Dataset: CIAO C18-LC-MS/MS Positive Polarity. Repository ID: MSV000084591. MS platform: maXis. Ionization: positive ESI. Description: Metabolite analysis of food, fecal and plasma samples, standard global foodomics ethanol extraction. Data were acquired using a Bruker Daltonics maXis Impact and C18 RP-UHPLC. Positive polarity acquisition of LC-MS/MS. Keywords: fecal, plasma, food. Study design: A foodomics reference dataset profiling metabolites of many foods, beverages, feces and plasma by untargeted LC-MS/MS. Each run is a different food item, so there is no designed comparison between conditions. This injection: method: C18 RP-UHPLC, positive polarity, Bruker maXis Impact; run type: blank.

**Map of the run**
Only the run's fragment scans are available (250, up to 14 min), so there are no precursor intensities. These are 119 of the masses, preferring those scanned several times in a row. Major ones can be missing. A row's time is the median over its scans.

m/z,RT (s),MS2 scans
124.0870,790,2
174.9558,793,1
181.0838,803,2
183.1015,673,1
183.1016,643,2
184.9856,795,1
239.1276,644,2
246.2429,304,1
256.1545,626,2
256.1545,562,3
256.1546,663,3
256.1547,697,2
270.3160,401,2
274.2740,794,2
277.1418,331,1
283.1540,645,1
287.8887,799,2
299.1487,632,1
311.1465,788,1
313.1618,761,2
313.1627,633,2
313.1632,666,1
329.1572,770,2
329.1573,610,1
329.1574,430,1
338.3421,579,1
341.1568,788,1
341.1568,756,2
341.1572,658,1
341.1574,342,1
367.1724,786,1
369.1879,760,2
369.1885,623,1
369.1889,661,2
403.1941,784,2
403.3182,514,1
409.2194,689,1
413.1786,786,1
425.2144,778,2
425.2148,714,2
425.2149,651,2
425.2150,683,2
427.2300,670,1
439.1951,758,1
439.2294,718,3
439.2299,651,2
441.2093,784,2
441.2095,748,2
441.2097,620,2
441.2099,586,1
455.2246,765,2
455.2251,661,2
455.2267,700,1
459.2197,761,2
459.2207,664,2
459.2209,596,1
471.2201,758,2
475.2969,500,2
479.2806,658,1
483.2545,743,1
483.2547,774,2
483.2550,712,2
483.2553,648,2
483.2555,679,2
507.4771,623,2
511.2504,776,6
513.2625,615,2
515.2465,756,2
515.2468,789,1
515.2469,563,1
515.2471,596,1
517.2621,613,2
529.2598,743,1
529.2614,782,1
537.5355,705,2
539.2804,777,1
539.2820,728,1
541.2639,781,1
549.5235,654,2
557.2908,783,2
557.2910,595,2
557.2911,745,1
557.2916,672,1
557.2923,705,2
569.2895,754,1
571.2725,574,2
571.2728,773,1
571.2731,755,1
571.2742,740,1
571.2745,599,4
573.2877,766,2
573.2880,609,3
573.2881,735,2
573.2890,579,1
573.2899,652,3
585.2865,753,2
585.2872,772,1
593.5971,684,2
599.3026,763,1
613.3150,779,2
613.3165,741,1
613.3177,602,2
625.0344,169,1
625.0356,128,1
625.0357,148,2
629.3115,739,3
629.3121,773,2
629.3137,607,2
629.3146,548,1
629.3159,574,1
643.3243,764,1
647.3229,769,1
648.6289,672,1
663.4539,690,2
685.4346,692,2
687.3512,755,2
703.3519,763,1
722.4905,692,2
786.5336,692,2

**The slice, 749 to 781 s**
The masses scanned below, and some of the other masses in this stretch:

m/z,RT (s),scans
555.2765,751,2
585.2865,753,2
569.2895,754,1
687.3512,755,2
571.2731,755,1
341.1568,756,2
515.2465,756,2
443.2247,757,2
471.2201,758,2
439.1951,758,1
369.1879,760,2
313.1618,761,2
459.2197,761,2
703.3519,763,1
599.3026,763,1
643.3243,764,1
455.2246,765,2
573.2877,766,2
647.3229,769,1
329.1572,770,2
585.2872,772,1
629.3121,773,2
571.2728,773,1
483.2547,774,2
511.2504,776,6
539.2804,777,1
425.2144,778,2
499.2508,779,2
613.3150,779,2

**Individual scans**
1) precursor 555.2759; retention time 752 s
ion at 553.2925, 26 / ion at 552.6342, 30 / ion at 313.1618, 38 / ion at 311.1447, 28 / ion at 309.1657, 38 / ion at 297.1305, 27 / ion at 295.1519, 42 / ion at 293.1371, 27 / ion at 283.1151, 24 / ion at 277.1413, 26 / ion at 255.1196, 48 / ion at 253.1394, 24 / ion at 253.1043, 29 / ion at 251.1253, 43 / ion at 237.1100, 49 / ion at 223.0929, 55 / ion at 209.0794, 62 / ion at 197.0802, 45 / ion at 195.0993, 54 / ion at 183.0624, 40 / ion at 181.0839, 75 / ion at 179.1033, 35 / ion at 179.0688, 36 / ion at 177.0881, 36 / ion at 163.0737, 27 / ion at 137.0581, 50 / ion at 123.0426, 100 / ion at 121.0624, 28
Ranked ion formulas (unconfirmed): C26H44NaO11+, score 0.10.

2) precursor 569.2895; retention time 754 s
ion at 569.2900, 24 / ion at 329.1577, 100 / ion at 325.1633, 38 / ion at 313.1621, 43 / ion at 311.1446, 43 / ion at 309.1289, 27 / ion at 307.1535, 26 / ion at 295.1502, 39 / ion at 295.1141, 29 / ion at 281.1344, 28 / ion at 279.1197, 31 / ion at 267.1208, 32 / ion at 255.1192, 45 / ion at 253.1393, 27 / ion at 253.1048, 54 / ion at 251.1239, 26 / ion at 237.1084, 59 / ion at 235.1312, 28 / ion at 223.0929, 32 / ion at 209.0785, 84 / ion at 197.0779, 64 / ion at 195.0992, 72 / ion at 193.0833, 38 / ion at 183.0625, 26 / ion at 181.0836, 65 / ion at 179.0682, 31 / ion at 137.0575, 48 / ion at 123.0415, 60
Ranked ion formulas (unconfirmed): C27H46NaO11+, score 0.08.

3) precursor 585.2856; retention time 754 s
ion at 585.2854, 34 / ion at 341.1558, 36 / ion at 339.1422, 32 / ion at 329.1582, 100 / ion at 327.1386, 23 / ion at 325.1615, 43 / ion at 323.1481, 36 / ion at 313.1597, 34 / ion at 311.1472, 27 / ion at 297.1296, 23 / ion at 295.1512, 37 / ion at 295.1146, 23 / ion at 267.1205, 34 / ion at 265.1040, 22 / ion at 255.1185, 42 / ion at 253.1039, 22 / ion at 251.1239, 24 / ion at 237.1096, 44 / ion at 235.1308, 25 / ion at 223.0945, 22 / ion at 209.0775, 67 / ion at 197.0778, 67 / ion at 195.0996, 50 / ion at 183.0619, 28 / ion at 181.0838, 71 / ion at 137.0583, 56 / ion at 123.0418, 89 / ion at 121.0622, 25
Ranked ion formulas (unconfirmed): C27H46NaO12+, score 0.10.

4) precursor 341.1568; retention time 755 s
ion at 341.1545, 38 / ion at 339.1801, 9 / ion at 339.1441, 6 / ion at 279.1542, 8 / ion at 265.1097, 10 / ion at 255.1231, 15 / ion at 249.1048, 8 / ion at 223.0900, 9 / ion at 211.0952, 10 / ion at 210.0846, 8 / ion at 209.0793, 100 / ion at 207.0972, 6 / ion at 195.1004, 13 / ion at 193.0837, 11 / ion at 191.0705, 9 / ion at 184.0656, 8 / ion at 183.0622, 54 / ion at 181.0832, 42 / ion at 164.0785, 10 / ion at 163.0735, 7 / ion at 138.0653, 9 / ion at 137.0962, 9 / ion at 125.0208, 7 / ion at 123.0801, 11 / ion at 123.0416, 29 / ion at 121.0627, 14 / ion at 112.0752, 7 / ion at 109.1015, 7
Tentative composition C15H26NaO7+. Another ion of the same compound would help confirm this.
Annotated peaks: 109.1015 C8H13+; 125.0208 C4H6NaO3+; 163.0735 C8H12NaO2+; 341.1545 C15H26NaO7+ (precursor)

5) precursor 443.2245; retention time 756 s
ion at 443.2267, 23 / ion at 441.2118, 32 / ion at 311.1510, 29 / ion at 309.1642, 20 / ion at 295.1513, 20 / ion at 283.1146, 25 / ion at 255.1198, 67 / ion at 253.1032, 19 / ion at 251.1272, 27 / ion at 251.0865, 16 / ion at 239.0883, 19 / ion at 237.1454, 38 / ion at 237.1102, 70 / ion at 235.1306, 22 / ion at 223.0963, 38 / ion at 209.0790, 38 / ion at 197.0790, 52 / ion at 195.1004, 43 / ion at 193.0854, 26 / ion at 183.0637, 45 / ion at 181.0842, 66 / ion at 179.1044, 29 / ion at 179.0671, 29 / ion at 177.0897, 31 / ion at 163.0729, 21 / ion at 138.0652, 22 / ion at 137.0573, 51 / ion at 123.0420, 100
Tentative composition C20H36NaO9+. Another ion of the same compound would help confirm this.
Annotated peaks: 163.0729 C8H12NaO2+; 237.1454 C12H22NaO3+; 239.0883 C10H16NaO5+; 253.1032 C11H18NaO5+; 283.1146 C12H20NaO6+; 443.2267 C20H36NaO9+ (precursor)

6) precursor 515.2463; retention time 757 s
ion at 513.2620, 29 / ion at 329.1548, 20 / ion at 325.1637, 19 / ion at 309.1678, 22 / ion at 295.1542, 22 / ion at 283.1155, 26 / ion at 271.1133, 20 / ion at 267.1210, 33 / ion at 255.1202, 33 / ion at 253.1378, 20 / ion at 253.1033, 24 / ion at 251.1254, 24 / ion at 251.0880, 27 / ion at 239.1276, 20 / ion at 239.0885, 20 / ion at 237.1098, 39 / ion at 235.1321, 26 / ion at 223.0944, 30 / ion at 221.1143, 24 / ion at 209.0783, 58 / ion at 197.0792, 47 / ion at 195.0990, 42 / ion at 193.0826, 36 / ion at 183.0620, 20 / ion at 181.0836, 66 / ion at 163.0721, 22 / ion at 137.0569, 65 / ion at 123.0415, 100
Tentative composition C21H35N6O9+. The call may need more than this one scan.

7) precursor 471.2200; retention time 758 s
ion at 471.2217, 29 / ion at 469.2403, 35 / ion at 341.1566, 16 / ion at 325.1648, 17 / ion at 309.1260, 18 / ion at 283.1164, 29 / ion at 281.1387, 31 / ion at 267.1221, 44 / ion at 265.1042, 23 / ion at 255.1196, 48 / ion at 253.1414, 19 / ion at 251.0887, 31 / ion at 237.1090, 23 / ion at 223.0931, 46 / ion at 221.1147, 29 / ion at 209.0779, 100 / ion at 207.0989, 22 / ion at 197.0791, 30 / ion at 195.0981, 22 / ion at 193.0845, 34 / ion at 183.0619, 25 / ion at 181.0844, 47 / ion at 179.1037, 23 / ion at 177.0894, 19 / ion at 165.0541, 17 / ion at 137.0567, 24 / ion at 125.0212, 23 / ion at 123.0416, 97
Ranked ion formulas (unconfirmed): C21H36NaO10+, score 0.13.

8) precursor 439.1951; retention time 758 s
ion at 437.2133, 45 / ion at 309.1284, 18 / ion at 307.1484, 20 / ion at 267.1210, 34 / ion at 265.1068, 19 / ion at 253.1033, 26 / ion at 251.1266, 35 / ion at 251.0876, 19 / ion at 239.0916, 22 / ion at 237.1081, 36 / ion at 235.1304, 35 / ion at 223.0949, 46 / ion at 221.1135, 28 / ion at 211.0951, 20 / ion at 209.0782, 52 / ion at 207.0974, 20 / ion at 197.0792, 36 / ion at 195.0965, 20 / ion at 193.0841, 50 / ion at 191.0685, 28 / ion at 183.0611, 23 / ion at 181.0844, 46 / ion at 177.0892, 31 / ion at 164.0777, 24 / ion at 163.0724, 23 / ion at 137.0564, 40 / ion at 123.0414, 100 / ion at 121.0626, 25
No confident match or formula.

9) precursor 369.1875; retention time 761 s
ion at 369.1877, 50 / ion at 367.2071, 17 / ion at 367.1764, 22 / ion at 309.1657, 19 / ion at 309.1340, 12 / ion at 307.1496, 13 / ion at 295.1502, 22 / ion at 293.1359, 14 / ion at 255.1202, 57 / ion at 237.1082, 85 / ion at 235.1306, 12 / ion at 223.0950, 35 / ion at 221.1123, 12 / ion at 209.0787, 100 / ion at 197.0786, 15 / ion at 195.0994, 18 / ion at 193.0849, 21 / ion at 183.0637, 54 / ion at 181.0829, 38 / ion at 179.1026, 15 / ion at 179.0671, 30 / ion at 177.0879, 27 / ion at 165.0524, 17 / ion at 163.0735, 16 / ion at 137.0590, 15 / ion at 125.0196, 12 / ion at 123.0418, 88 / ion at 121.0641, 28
Tentative composition C17H30NaO7+. Another ion of the same compound would help confirm this.
Annotated peaks: 163.0735 C8H12NaO2+; 165.0524 C7H10NaO3+; 293.1359 C14H22NaO5+ (loss of C3H8O2); 307.1496 C15H24NaO5+ (loss of C2H6O2); 309.1657 C15H26NaO5+ (loss of C2H4O2); 369.1877 C17H30NaO7+ (precursor)

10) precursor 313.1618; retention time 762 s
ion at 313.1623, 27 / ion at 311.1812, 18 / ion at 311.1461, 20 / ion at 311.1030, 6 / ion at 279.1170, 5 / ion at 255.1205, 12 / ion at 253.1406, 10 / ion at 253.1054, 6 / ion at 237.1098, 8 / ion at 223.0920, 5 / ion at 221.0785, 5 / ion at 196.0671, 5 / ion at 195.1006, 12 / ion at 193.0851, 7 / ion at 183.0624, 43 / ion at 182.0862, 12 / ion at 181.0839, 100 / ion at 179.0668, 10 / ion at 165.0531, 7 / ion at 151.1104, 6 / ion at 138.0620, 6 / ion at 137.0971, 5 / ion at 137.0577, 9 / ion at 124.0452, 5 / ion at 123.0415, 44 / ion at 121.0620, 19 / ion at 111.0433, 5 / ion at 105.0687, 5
Ion C14H26NaO6+, likely [M+Na]+ of C14H26O6; structure open.
Annotated peaks: 105.0687 C8H9+; 111.0433 C6H7O2+; 151.1104 C8H16NaO+; 165.0531 C7H10NaO3+; 253.1054 C11H18NaO5+ (loss of C3H8O); 253.1406 C12H22NaO4+ (loss of C2H4O2); 313.1623 C14H26NaO6+ (precursor)

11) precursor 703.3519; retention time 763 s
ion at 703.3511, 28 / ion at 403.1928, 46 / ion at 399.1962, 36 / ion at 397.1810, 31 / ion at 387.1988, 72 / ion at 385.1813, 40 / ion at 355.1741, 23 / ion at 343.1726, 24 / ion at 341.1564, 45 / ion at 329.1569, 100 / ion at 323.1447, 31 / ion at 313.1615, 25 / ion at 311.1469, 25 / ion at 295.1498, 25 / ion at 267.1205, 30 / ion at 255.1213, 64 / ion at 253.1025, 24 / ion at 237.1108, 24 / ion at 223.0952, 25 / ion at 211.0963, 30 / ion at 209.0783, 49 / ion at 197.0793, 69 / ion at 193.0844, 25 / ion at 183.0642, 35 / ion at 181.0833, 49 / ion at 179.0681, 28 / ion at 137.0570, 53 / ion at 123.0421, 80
Ranked ion formulas (unconfirmed): C32H56NaO15+, score 0.14.

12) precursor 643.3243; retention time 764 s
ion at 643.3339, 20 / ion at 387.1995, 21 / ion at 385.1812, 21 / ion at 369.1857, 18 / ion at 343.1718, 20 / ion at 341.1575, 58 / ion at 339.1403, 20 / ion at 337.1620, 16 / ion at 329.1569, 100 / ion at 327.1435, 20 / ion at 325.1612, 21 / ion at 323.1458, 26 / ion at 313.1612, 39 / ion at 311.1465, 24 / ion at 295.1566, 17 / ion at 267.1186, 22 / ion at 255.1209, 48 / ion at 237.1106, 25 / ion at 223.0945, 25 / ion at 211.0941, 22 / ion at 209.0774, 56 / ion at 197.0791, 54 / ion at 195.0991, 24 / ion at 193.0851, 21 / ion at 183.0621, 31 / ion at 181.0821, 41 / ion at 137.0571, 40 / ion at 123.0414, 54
Ranked ion formulas (unconfirmed): C37H48NaO8+, score 0.12.

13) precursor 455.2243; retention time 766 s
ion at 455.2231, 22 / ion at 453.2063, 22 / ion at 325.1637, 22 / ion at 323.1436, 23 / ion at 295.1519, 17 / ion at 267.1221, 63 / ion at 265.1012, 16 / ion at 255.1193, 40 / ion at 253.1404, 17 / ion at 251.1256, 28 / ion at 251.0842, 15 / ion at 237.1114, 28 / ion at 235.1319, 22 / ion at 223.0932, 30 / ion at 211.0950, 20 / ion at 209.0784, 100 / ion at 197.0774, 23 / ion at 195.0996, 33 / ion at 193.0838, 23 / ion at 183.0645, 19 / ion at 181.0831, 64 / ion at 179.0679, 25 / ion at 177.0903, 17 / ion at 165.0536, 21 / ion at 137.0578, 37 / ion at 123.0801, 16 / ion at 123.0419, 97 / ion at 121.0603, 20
Ion C21H36NaO9+, likely [M+Na]+ of C21H36O9; structure open. A better scan would help confirm this.
Annotated peaks: 165.0536 C9H9O3+; 251.1256 C12H20NaO4+; 253.1404 C12H22NaO4+; 455.2231 C21H36NaO9+ (precursor)

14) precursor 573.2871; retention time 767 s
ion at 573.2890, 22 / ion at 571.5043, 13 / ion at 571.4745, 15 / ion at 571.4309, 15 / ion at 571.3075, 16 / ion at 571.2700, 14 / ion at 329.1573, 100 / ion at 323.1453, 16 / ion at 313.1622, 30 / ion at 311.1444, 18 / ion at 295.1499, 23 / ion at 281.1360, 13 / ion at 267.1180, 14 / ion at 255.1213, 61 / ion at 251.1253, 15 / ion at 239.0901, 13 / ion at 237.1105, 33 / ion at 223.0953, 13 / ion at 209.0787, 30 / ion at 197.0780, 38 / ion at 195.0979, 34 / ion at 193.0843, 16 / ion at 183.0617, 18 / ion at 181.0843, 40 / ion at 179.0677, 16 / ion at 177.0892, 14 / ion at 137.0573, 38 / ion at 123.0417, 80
Ranked ion formulas (unconfirmed): C26H46NaO12+, score 0.11.

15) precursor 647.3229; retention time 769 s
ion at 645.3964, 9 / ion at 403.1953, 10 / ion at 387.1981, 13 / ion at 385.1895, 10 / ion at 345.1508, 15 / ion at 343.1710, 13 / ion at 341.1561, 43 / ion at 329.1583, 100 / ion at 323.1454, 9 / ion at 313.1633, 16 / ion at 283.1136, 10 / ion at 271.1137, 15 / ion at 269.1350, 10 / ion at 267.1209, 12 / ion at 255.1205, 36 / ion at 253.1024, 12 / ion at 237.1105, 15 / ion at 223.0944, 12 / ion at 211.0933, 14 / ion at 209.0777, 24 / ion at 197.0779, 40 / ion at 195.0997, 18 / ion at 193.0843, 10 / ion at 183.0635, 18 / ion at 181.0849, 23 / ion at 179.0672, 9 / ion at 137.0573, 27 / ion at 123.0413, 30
Ranked ion formulas (unconfirmed): C29H52NaO14+, score 0.10.

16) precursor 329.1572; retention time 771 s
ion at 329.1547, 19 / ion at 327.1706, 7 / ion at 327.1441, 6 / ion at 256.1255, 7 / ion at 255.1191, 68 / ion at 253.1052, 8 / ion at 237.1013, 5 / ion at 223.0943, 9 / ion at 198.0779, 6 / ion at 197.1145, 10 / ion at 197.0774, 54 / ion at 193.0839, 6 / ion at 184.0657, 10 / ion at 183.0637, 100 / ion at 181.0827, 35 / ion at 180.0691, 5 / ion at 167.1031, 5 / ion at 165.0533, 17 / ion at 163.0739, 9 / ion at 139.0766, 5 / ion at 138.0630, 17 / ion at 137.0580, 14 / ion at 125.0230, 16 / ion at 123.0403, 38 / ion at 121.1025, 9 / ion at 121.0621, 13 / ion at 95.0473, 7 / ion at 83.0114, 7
Ion C14H26NaO7+, likely [M+Na]+ of C14H26O7; structure open. A better scan would help confirm this.
Annotated peaks: 83.0114 C2H4NaO2+; 95.0473 C4H8NaO+; 125.0230 C6H5O3+; 163.0739 C8H12NaO2+; 165.0533 C7H10NaO3+; 167.1031 C8H16NaO2+; 197.1145 C9H18NaO3+; 329.1547 C14H26NaO7+ (precursor)

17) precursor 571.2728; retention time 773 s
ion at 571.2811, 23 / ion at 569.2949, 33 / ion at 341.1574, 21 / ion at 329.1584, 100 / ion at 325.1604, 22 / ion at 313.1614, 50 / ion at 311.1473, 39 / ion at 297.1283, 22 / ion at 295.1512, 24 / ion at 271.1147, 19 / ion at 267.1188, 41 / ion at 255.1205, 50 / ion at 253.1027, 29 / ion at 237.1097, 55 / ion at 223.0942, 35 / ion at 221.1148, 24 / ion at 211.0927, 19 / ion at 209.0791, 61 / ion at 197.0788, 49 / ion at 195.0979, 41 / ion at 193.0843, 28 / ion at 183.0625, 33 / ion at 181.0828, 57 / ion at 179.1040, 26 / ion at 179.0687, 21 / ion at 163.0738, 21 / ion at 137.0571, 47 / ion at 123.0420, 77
Ranked ion formulas (unconfirmed): C26H44NaO12+, score 0.13.

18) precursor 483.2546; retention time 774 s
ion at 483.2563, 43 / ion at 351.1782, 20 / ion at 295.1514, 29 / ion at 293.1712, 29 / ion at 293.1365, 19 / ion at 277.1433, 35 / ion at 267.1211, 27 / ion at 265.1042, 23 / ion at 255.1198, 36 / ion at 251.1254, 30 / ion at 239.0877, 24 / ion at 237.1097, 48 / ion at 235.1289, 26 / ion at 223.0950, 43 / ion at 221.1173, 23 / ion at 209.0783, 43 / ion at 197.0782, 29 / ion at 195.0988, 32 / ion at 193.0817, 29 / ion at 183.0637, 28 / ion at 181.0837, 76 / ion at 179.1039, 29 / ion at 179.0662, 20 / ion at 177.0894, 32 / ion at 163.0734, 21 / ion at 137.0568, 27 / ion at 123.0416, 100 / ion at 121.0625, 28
Tentative composition C23H40NaO9+. A better scan would help confirm this.
Annotated peaks: 163.0734 C8H12NaO2+; 221.1173 C13H17O3+; 239.0877 C10H16NaO5+; 251.1254 C12H20NaO4+; 265.1042 C12H18NaO5+; 293.1365 C14H22NaO5+; 293.1712 C15H26NaO4+; 351.1782 C17H28NaO6+; 483.2563 C23H40NaO9+ (precursor)

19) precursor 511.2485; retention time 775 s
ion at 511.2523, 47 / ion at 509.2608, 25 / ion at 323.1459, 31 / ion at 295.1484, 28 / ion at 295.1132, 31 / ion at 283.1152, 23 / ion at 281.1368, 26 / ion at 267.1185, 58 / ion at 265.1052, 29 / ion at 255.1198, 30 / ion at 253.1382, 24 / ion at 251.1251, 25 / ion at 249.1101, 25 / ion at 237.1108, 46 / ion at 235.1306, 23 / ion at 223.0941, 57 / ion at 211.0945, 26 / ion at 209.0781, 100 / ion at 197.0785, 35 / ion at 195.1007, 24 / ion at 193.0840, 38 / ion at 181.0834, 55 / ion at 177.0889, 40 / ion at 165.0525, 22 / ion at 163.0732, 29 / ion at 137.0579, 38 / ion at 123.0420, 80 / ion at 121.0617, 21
Tentative composition C22H35N6O8+. The call may need more than this one scan.
Annotated peaks: 163.0732 C6H7N6+; 211.0945 C7H11N6O2+; 249.1101 C10H13N6O2+; 253.1382 C9H21N2O6+; 511.2523 C22H35N6O8+ (precursor)

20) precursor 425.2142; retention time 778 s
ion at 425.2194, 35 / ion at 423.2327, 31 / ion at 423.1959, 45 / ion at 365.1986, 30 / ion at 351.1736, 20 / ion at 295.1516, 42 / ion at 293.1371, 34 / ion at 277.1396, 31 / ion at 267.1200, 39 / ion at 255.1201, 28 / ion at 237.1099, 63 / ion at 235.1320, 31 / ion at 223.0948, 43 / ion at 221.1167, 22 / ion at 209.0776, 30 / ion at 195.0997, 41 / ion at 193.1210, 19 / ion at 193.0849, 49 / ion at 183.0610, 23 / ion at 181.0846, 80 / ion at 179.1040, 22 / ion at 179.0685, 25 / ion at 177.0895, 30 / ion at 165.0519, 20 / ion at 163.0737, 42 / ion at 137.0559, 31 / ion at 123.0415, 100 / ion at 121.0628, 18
Ion C20H34NaO8+, likely [M+Na]+ of C20H34O8; structure open. A better scan would help confirm this.
Annotated peaks: 163.0737 C8H12NaO2+; 165.0519 C7H10NaO3+; 221.1167 C13H17O3+; 277.1396 C14H22NaO4+; 293.1371 C14H22NaO5+

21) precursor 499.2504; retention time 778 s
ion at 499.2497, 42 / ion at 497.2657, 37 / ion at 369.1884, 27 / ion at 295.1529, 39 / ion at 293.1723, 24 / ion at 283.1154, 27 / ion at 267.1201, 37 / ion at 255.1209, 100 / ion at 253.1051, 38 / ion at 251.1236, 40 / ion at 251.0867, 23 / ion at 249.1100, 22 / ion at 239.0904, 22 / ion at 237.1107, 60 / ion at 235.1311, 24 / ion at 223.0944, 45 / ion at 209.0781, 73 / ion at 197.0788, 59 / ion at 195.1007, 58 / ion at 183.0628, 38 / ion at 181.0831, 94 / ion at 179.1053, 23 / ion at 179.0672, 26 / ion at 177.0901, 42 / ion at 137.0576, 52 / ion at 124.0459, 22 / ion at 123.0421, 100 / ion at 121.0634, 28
Ranked ion formulas (unconfirmed): C23H40NaO10+, score 0.13.

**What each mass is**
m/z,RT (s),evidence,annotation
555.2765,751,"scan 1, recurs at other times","unknown (perhaps background, or a peak's tail)"
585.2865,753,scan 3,unknown
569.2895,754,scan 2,unknown
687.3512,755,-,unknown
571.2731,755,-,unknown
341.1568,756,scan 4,tentatively C15H26NaO7+
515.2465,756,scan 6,tentatively C21H35N6O9+
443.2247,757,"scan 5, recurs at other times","tentatively C20H36NaO9+ (perhaps background, or a peak's tail)"
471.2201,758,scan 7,unknown
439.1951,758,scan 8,unknown
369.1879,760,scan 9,tentatively C17H30NaO7+
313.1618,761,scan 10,probably C14H26O6 [M+Na]+
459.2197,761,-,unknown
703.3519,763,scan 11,unknown
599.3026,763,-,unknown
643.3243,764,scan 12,unknown
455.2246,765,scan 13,probably C21H36O9 [M+Na]+
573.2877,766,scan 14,unknown
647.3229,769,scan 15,unknown
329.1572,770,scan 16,probably C14H26O7 [M+Na]+
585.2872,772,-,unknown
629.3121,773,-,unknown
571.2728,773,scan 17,unknown
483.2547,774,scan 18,tentatively C23H40NaO9+
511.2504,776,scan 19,tentatively C22H35N6O8+
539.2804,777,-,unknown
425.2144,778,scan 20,probably C20H34O8 [M+Na]+
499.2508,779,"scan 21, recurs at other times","unknown (perhaps background, or a peak's tail)"
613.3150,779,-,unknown